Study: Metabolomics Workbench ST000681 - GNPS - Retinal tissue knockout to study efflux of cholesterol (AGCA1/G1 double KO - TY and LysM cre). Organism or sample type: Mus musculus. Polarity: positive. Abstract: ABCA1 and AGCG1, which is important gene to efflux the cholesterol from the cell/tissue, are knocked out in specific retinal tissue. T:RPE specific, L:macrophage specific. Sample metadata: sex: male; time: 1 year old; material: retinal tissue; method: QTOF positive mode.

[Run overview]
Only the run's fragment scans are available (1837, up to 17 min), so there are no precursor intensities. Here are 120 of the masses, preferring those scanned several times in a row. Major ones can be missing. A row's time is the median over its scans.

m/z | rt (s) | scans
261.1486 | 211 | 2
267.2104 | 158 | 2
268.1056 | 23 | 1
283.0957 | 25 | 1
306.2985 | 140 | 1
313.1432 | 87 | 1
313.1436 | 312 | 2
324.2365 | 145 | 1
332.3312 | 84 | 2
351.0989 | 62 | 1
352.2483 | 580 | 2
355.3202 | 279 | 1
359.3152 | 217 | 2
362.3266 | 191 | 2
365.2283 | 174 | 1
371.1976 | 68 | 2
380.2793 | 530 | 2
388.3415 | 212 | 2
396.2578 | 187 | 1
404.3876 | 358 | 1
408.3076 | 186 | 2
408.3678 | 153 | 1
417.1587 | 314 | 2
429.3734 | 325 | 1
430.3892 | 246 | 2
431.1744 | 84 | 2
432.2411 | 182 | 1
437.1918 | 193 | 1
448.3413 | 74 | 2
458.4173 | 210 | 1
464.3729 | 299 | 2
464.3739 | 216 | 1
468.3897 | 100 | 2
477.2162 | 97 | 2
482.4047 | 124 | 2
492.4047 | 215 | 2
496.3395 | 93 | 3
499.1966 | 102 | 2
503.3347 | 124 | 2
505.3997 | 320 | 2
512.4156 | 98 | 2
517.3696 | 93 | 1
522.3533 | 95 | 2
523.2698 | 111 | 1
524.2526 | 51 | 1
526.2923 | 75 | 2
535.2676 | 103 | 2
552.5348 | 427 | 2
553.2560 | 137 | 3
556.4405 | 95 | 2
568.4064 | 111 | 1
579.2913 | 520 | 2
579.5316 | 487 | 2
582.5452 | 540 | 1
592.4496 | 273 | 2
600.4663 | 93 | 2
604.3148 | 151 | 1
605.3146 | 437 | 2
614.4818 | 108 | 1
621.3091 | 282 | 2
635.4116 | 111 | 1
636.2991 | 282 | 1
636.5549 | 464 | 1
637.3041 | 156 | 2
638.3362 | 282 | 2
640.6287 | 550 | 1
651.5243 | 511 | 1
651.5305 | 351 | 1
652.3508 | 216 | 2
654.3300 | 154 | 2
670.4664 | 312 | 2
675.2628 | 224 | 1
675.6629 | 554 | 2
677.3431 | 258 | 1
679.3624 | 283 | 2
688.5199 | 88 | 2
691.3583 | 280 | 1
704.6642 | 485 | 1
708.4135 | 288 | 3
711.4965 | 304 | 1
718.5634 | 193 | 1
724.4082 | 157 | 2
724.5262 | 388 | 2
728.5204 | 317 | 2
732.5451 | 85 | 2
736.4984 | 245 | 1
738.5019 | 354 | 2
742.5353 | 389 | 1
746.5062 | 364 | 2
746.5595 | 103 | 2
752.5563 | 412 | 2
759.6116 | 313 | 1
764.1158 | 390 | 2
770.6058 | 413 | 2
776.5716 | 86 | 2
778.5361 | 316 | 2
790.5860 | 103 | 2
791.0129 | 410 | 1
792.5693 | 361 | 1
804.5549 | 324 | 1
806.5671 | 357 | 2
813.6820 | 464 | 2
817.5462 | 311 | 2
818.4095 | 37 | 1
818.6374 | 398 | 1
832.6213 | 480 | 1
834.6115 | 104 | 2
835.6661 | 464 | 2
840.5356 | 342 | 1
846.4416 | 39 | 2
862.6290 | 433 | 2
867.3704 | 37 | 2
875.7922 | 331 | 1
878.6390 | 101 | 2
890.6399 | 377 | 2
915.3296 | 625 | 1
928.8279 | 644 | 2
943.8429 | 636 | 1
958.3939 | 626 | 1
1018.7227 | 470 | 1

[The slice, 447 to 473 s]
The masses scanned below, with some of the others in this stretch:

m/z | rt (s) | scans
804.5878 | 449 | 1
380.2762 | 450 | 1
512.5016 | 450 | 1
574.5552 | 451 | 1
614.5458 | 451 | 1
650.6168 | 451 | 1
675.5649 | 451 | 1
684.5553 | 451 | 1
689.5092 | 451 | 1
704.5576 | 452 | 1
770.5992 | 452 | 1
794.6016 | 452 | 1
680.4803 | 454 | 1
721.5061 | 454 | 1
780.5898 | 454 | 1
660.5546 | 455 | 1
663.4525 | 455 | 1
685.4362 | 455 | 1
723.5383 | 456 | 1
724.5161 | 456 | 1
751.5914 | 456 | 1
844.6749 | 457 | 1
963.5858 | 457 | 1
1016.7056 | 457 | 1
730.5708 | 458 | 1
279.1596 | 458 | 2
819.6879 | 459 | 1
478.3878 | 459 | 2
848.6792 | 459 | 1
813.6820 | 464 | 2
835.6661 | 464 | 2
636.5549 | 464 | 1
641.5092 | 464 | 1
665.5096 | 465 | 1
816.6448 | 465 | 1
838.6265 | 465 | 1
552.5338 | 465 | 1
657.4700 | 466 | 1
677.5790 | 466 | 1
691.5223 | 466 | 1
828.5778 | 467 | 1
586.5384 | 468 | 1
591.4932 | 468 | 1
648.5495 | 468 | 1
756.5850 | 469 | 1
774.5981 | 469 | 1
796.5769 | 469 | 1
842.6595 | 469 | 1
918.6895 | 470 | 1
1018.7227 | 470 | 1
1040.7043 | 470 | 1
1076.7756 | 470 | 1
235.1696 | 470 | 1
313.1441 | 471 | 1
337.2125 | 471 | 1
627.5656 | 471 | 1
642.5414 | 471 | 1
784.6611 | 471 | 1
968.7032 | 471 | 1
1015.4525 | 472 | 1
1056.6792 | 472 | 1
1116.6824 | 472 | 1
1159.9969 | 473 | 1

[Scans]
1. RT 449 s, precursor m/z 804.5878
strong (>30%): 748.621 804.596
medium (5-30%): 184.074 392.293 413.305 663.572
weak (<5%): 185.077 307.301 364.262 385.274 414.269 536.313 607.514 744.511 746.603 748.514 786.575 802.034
Composition C47H83NO7P+; not identified further.
Annotated peaks: m/z 184.074 C5H15NO4P+; m/z 392.293 C20H43NO4P+; m/z 536.313 C29H47NO6P+; m/z 663.572 C45H75O3+; m/z 804.596 precursor

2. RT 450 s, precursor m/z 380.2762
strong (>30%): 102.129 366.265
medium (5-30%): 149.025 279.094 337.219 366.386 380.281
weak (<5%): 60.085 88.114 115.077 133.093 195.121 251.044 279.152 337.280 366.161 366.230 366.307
By mass alone: 102.129 C6H16N+. Formula candidates: C22H38NO4+, score 0.11. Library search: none.

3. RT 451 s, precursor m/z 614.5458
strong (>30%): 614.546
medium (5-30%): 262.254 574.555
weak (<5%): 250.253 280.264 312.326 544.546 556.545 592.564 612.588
Likely formula C38H73NO3 ([M+Na]+, ion C38H73NNaO3+).
Annotated peaks: m/z 250.253 C17H32N+; m/z 262.254 C18H32N+; m/z 614.546 precursor

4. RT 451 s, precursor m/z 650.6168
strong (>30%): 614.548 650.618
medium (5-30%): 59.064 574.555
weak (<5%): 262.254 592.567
Likely inorganic or metal-containing ion.

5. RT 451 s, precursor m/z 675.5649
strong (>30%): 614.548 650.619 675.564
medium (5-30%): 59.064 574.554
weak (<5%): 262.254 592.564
Likely inorganic or metal-containing ion.

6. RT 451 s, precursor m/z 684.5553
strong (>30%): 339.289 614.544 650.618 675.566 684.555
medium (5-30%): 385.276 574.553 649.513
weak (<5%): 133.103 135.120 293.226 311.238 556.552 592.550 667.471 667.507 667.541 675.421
Composition C43H74NO5+; not identified further. This scan alone may not settle the call. Some main peaks are unassigned, so the spectrum may be mixed.

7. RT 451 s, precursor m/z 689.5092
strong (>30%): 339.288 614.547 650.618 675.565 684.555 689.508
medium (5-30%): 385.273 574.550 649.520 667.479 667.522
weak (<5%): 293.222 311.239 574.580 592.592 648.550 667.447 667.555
Likely inorganic or metal-containing ion.

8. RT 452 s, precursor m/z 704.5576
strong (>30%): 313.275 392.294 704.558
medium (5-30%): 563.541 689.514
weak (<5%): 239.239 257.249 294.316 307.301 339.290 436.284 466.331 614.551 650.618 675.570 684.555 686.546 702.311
Composition C39H79NO7P+; not identified further.
Annotated peaks: m/z 307.301 C21H39O+; m/z 313.275 C19H37O3+; m/z 392.294 C20H43NO4P+; m/z 436.284 C21H43NO6P+; m/z 563.541 C37H71O3+; m/z 686.546 C39H77NO6P+ (H2O lost); m/z 704.558 precursor

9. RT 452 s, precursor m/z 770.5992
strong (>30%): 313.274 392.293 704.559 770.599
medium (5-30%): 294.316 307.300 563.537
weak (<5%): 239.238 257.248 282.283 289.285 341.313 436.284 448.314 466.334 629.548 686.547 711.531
A weak lead: PC O-34:0, C42H86NO7P, [M+Na]+. This ion alone may not settle the call.
Annotated peaks: m/z 294.316 C20H40N+; m/z 307.300 C21H39O+; m/z 313.274 C19H37O3+; m/z 711.531 C39H77NaO7P+ (C3H9N lost); m/z 770.599 precursor

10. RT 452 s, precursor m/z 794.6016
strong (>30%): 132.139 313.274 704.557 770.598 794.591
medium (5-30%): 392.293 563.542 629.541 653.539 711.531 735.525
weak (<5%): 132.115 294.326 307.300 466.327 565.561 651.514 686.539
Probably PC O-38:5, C46H84NO7P, as [M+H]+. This scan alone may not settle the call.
Annotated peaks: m/z 132.139 C7H18NO+; m/z 307.300 C21H39O+; m/z 313.274 C19H37O3+; m/z 563.542 C37H71O3+; m/z 711.531 C41H76O7P+ (C5H9N lost)

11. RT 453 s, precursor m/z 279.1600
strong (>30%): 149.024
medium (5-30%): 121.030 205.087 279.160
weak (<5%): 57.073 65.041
Likely formula C16H22O4 ([M+H]+, ion C16H23O4+). Class: Benzene and substituted derivatives.
Annotated peaks: m/z 121.030 C7H5O2+; m/z 149.024 C8H5O3+; m/z 205.087 C12H13O3+ (C4H10O lost); m/z 279.160 precursor

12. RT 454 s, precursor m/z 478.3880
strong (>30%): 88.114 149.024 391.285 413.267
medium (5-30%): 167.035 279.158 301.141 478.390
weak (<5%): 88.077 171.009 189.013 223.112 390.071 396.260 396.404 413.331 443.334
Ion formula probably C29H52NO4+. This spectrum alone may not be enough to confirm it.
Annotated peaks: m/z 88.114 C5H14N+; m/z 149.024 C8H5O3+; m/z 167.035 C8H7O4+; m/z 279.158 C16H23O4+; m/z 391.285 C24H39O4+ (C5H13N lost); m/z 478.390 precursor

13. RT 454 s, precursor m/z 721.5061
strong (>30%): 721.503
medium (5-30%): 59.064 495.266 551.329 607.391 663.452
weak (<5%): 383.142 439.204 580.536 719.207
Ion formula probably C44H70N2O4P+. This ion alone may not settle the call.
Annotated peaks: m/z 439.204 C26H32O4P+; m/z 495.266 C30H40O4P+; m/z 551.329 C34H48O4P+; m/z 607.391 C38H56O4P+; m/z 663.452 C42H64O4P+ (C2H6N2 lost); m/z 721.503 precursor

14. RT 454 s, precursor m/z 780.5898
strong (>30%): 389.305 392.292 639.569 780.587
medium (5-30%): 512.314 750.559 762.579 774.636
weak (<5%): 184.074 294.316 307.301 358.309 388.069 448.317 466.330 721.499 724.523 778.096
A weak lead: PE O-40:5, C45H82NO7P, [M+H]+.
Annotated peaks: m/z 307.301 C21H39O+; m/z 389.305 C25H41O3+; m/z 392.292 C20H43NO4P+; m/z 512.314 C27H47NO6P+; m/z 639.569 C43H75O3+; m/z 750.559 C44H79O7P+•; m/z 762.579 C45H81NO6P+ (H2O lost); m/z 780.587 precursor

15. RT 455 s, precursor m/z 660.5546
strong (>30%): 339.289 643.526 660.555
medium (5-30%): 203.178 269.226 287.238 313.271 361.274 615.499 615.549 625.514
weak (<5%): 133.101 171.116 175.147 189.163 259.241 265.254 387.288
Likely formula C41H70O5 ([M+NH4]+, ion C41H74NO5+). Class: Glycerolipids.
Annotated peaks: m/z 269.226 C20H29+; m/z 287.238 C20H31O+; m/z 339.289 C21H39O3+; m/z 361.274 C23H37O3+; m/z 387.288 C25H39O3+; m/z 615.499 C39H67O5+ (C2H7N lost); m/z 643.526 C41H71O5+ (NH3 lost); m/z 660.555 precursor

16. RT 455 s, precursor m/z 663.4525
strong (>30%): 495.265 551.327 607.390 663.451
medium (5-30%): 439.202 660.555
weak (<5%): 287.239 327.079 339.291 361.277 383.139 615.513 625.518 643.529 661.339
Tentative: Tris(2,4-di-tert-butylphenyl)phosphate (C42H63O4P, [M+H]+), c1(C(C)(C)C)ccc(OP(=O)(Oc2ccc(C(C)(C)C)cc2C(C)(C)C)Oc2ccc(C(C)(C)C)cc2C(C)(C)C)c(C(C)(C)C)c1, or a close isomer.
Annotated peaks: m/z 383.139 C22H24O4P+; m/z 439.202 C26H32O4P+; m/z 495.265 C30H40O4P+; m/z 551.327 C34H48O4P+; m/z 607.390 C38H56O4P+ (C4H8 lost); m/z 663.451 precursor

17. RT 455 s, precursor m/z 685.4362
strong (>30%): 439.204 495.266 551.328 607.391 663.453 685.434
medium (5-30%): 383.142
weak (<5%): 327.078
Elutes with scan 16, and the two masses fit one molecule, C42H63O4P, as [M+H]+ there and [M+Na]+ here. [M+Na]+ of C42H63O4P; best candidate, uncertain: Tris(2,4-di-tert-butylphenyl)phosphate, CC(C)(C)c1ccc(OP(=O)(Oc2ccc(C(C)(C)C)cc2C(C)(C)C)Oc2ccc(C(C)(C)C)cc2C(C)(C)C)c(C(C)(C)C)c1.
Possible structures for C42H63O4P [M+Na]+ (probability): 63% Tris(2,4-di-tert-butylphenyl)phosphate, CC(C)(C)c1ccc(OP(=O)(Oc2ccc(C(C)(C)C)cc2C(C)(C)C)Oc2ccc(C(C)(C)C)cc2C(C)(C)C)c(C(C)(C)C)c1; 5% tris(3,5-ditert-butylphenyl) phosphate, CC(C)(C)c1cc(OP(=O)(Oc2cc(C(C)(C)C)cc(C(C)(C)C)c2)Oc2cc(C(C)(C)C)cc(C(C)(C)C)c2)cc(C(C)(C)C)c1; 32% none of these

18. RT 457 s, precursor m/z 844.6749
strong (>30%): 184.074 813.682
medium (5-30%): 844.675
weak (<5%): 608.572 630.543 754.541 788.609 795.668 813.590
Fragments are those of a phosphatidylcholine. Mass fits PC 40:1, C48H94NO8P, as [M+H]+.
Annotated peaks: m/z 184.074 C5H15NO4P+; m/z 844.675 precursor

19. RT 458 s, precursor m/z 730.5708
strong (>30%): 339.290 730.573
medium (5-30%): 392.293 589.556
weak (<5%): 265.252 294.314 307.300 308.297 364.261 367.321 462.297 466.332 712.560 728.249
A weak lead: PE O-36:2, C41H80NO7P, [M+H]+.
Annotated peaks: m/z 307.300 C21H39O+; m/z 339.290 C21H39O3+; m/z 462.297 C23H45NO6P+; m/z 589.556 C39H73O3+; m/z 730.573 precursor

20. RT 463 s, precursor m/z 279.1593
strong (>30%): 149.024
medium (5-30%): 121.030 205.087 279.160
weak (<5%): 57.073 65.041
Likely formula C16H22O4 ([M+H]+, ion C16H23O4+). Class: Benzene and substituted derivatives.
Annotated peaks: m/z 121.030 C7H5O2+; m/z 149.024 C8H5O3+; m/z 205.087 C12H13O3+ (C4H10O lost); m/z 279.160 precursor

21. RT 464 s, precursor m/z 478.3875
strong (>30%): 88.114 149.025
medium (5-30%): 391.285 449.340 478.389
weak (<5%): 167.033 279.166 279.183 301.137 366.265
Ion formula probably C29H52NO4+. This spectrum alone may not be enough to confirm it. Some main peaks are unassigned, so the spectrum may be mixed.

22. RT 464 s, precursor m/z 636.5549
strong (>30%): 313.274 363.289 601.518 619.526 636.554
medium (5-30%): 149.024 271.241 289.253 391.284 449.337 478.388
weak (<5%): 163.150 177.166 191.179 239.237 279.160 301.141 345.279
Composition C39H74NO5+; not identified further.
Annotated peaks: m/z 149.024 C8H5O3+; m/z 279.160 C16H23O4+; m/z 289.253 C20H33O+; m/z 313.274 C19H37O3+; m/z 363.289 C23H39O3+; m/z 478.388 C29H52NO4+; m/z 601.518 C39H69O4+ (H2O + NH3 lost); m/z 636.554 precursor

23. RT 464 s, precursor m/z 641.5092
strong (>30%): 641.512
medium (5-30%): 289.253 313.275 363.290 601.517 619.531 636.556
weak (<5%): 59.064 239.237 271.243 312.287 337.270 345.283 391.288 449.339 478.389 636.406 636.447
Ion formula probably C39H70NaO5+.
Annotated peaks: m/z 271.243 C20H31+; m/z 289.253 C20H33O+; m/z 313.275 C19H37O3+; m/z 391.288 C24H39O4+; m/z 641.512 precursor

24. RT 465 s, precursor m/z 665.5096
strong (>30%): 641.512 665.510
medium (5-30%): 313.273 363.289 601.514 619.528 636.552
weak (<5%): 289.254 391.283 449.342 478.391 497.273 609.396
Ion formula probably C41H70NaO5+. This ion alone may not settle the call.

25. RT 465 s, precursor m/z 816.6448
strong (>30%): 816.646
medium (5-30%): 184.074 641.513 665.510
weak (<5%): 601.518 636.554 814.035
Fragments are those of a phosphatidylcholine. Mass fits PC 38:1, C46H90NO8P, as [M+H]+.
Annotated peaks: m/z 184.074 C5H15NO4P+; m/z 641.513 C34H74O8P+; m/z 665.510 C36H74O8P+; m/z 816.646 precursor

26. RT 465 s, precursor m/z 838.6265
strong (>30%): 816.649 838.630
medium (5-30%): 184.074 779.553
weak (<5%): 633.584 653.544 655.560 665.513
Appears at about the same time as scan 25, and the two masses fit one molecule, C46H90NO8P, as [M+H]+ there and [M+Na]+ here. So this ion is probably C46H90NNaO8P+.

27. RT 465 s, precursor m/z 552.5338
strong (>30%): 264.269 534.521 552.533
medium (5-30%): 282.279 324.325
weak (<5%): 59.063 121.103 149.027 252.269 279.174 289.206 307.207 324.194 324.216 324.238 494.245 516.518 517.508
ceramide; Cer 18:1;O2/17:0; C35H69NO3; [M+H]+. Double-bond positions are not determined.
Annotated peaks: m/z 264.269 C18H34N+; m/z 282.279 C18H36NO+; m/z 324.325 C21H42NO+; m/z 552.533 precursor

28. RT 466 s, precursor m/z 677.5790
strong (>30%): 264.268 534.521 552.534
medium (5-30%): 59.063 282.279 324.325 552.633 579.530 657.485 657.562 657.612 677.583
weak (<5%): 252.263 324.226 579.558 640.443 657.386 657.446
[M+H-H2O]+ of C41H78N2O6; probably CCCCCCCCCCCCCC=CC(O)C(CNC1C=C(CO)C(O)C(O)C1O)NC(=O)CCCCCCCCCCCCCCC or a near isomer.
Annotated peaks: m/z 264.268 C18H34N+; m/z 282.279 C18H36NO+; m/z 324.325 C21H42NO+; m/z 534.521 C39H66+•; m/z 552.534 C35H70NO3+; m/z 579.530 C39H67N2O+; m/z 677.583 precursor

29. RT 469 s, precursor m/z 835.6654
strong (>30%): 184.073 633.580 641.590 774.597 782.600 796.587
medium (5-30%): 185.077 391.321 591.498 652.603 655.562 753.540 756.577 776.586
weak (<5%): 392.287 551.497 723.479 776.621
Ion formula probably C47H93N2NaO6P+. This ion alone may not settle the call.

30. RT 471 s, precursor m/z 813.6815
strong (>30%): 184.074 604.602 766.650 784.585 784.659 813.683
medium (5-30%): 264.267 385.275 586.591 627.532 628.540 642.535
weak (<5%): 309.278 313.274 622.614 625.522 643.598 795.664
Likely formula C47H93N2O6P ([M+H]+, ion C47H94N2O6P+).
Annotated peaks: m/z 184.074 C5H15NO4P+; m/z 309.278 C20H37O2+; m/z 313.274 C19H37O3+; m/z 586.591 C40H76NO+; m/z 604.602 C40H78NO2+; m/z 622.614 C40H80NO3+; m/z 766.650 C46H89NO5P+ (CH5NO lost); m/z 784.659 C46H91NO6P+ (CH3N lost); m/z 813.683 precursor

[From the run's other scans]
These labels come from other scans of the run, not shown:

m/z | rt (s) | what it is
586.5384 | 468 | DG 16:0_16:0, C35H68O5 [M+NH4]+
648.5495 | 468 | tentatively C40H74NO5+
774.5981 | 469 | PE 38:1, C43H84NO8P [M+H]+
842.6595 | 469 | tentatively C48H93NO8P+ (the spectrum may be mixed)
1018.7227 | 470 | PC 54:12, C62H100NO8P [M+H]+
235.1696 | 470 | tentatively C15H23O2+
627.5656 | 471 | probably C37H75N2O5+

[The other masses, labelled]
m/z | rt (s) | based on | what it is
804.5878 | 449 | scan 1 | C47H83NO7P+
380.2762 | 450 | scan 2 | unassigned
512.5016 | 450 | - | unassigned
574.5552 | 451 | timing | probably [M+H-H2O]+ of the molecule that gives 614.5458 (C38H73NO3)
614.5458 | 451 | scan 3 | probably C38H73NO3 [M+Na]+
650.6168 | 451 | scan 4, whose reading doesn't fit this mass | unassigned
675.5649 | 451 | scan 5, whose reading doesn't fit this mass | unassigned
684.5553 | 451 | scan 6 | probably C43H74NO5+ (the spectrum may be mixed)
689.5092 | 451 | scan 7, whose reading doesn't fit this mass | unassigned
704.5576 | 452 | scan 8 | C39H79NO7P+
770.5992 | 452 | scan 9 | tentatively PC O-34:0, C42H86NO7P [M+Na]+
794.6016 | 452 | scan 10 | likely PC O-38:5, C46H84NO7P [M+H]+
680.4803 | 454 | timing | probably [M+NH4]+ of the molecule that gives 663.4525 (tentatively Tris(2,4-di-tert-butylphenyl)phosphate or an isomer), usually a lab contaminant
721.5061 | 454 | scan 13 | tentatively C44H70N2O4P+
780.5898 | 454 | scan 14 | tentatively PE O-40:5, C45H82NO7P [M+H]+
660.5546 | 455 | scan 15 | probably C41H70O5 [M+NH4]+
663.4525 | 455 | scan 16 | tentatively Tris(2,4-di-tert-butylphenyl)phosphate or an isomer, C42H63O4P [M+H]+, usually a lab contaminant
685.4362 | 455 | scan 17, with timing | probably [M+Na]+ of the molecule that gives 663.4525 (tentatively Tris(2,4-di-tert-butylphenyl)phosphate or an isomer), usually a lab contaminant
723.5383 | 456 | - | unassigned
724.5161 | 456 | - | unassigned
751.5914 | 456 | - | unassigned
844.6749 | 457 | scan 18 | PC 40:1, C48H94NO8P [M+H]+
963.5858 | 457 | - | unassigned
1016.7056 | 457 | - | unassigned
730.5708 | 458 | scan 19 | tentatively PE O-36:2, C41H80NO7P [M+H]+
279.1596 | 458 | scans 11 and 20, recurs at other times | probably C16H22O4 [M+H]+ (perhaps background, or a peak's tail)
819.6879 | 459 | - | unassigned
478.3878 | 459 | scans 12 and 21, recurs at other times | tentatively C29H52NO4+ (perhaps background, or a peak's tail)
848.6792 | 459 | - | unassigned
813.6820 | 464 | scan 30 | probably C47H93N2O6P [M+H]+
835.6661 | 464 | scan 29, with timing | probably [M+Na]+ of the molecule that gives 813.6820 (C47H93N2O6P)
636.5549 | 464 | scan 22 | C39H74NO5+
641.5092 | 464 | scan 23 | tentatively C39H70NaO5+
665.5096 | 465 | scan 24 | tentatively C41H70NaO5+
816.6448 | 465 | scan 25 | PC 38:1, C46H90NO8P [M+H]+
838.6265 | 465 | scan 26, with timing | probably [M+Na]+ of the molecule that gives 816.6448 (PC 38:1)
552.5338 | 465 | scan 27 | Cer 18:1;O2/17:0, C35H69NO3 [M+H]+
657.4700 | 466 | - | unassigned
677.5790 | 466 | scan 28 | likely CCCCCCCCCCCCCC=CC(O)C(CNC1C=C(CO)C(O)C(O)C1O)NC(=O)CCCCCCCCCCCCCCC or an isomer, C41H78N2O6 [M+H-H2O]+
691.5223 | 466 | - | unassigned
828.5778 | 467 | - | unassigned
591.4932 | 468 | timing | probably [M+Na]+ of the molecule that gives 586.5384 (DG 16:0_16:0)
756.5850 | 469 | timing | probably [M+H-H2O]+ of the molecule that gives 774.5981 (PE 38:1)
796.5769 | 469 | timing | probably [M+Na]+ of the molecule that gives 774.5981 (PE 38:1)
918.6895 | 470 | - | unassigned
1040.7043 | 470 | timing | probably [M+Na]+ of the molecule that gives 1018.7227 (PC 54:12)
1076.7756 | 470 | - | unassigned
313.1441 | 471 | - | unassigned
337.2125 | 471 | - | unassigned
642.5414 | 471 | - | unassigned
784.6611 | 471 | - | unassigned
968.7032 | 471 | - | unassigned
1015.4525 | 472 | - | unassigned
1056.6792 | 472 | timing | probably [M+K]+ of the molecule that gives 1018.7227 (PC 54:12)
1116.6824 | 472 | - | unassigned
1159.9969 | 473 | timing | probably [2M+Na]+ of the molecule that gives 586.5384 (DG 16:0_16:0)

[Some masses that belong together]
- At 451 s, 2 masses probably come from one molecule, C38H73NO3: 614.5458 [M+Na]+ and 574.5552 [M+H-H2O]+.
- At 455 s, 3 masses probably come from one molecule, tentatively Tris(2,4-di-tert-butylphenyl)phosphate or an isomer (C42H63O4P), usually a lab contaminant: 663.4525 [M+H]+, 685.4362 [M+Na]+ and 680.4803 [M+NH4]+.
- At 464 s, 2 masses probably come from one molecule, C47H93N2O6P: 813.6820 [M+H]+ and 835.6661 [M+Na]+.
- At 465 s, 2 masses probably come from one molecule, PC 38:1 (C46H90NO8P): 816.6448 [M+H]+ and 838.6265 [M+Na]+.
- At 468 s, 3 masses probably come from one molecule, DG 16:0_16:0 (C35H68O5): 586.5384 [M+NH4]+, 591.4932 [M+Na]+ and 1159.9969 [2M+Na]+.
- At 469 s, 3 masses probably come from one molecule, PE 38:1 (C43H84NO8P): 774.5981 [M+H]+, 796.5769 [M+Na]+ and 756.5850 [M+H-H2O]+.
- At 470 s, 3 masses probably come from one molecule, PC 54:12 (C62H100NO8P): 1018.7227 [M+H]+, 1040.7043 [M+Na]+ and 1056.6792 [M+K]+.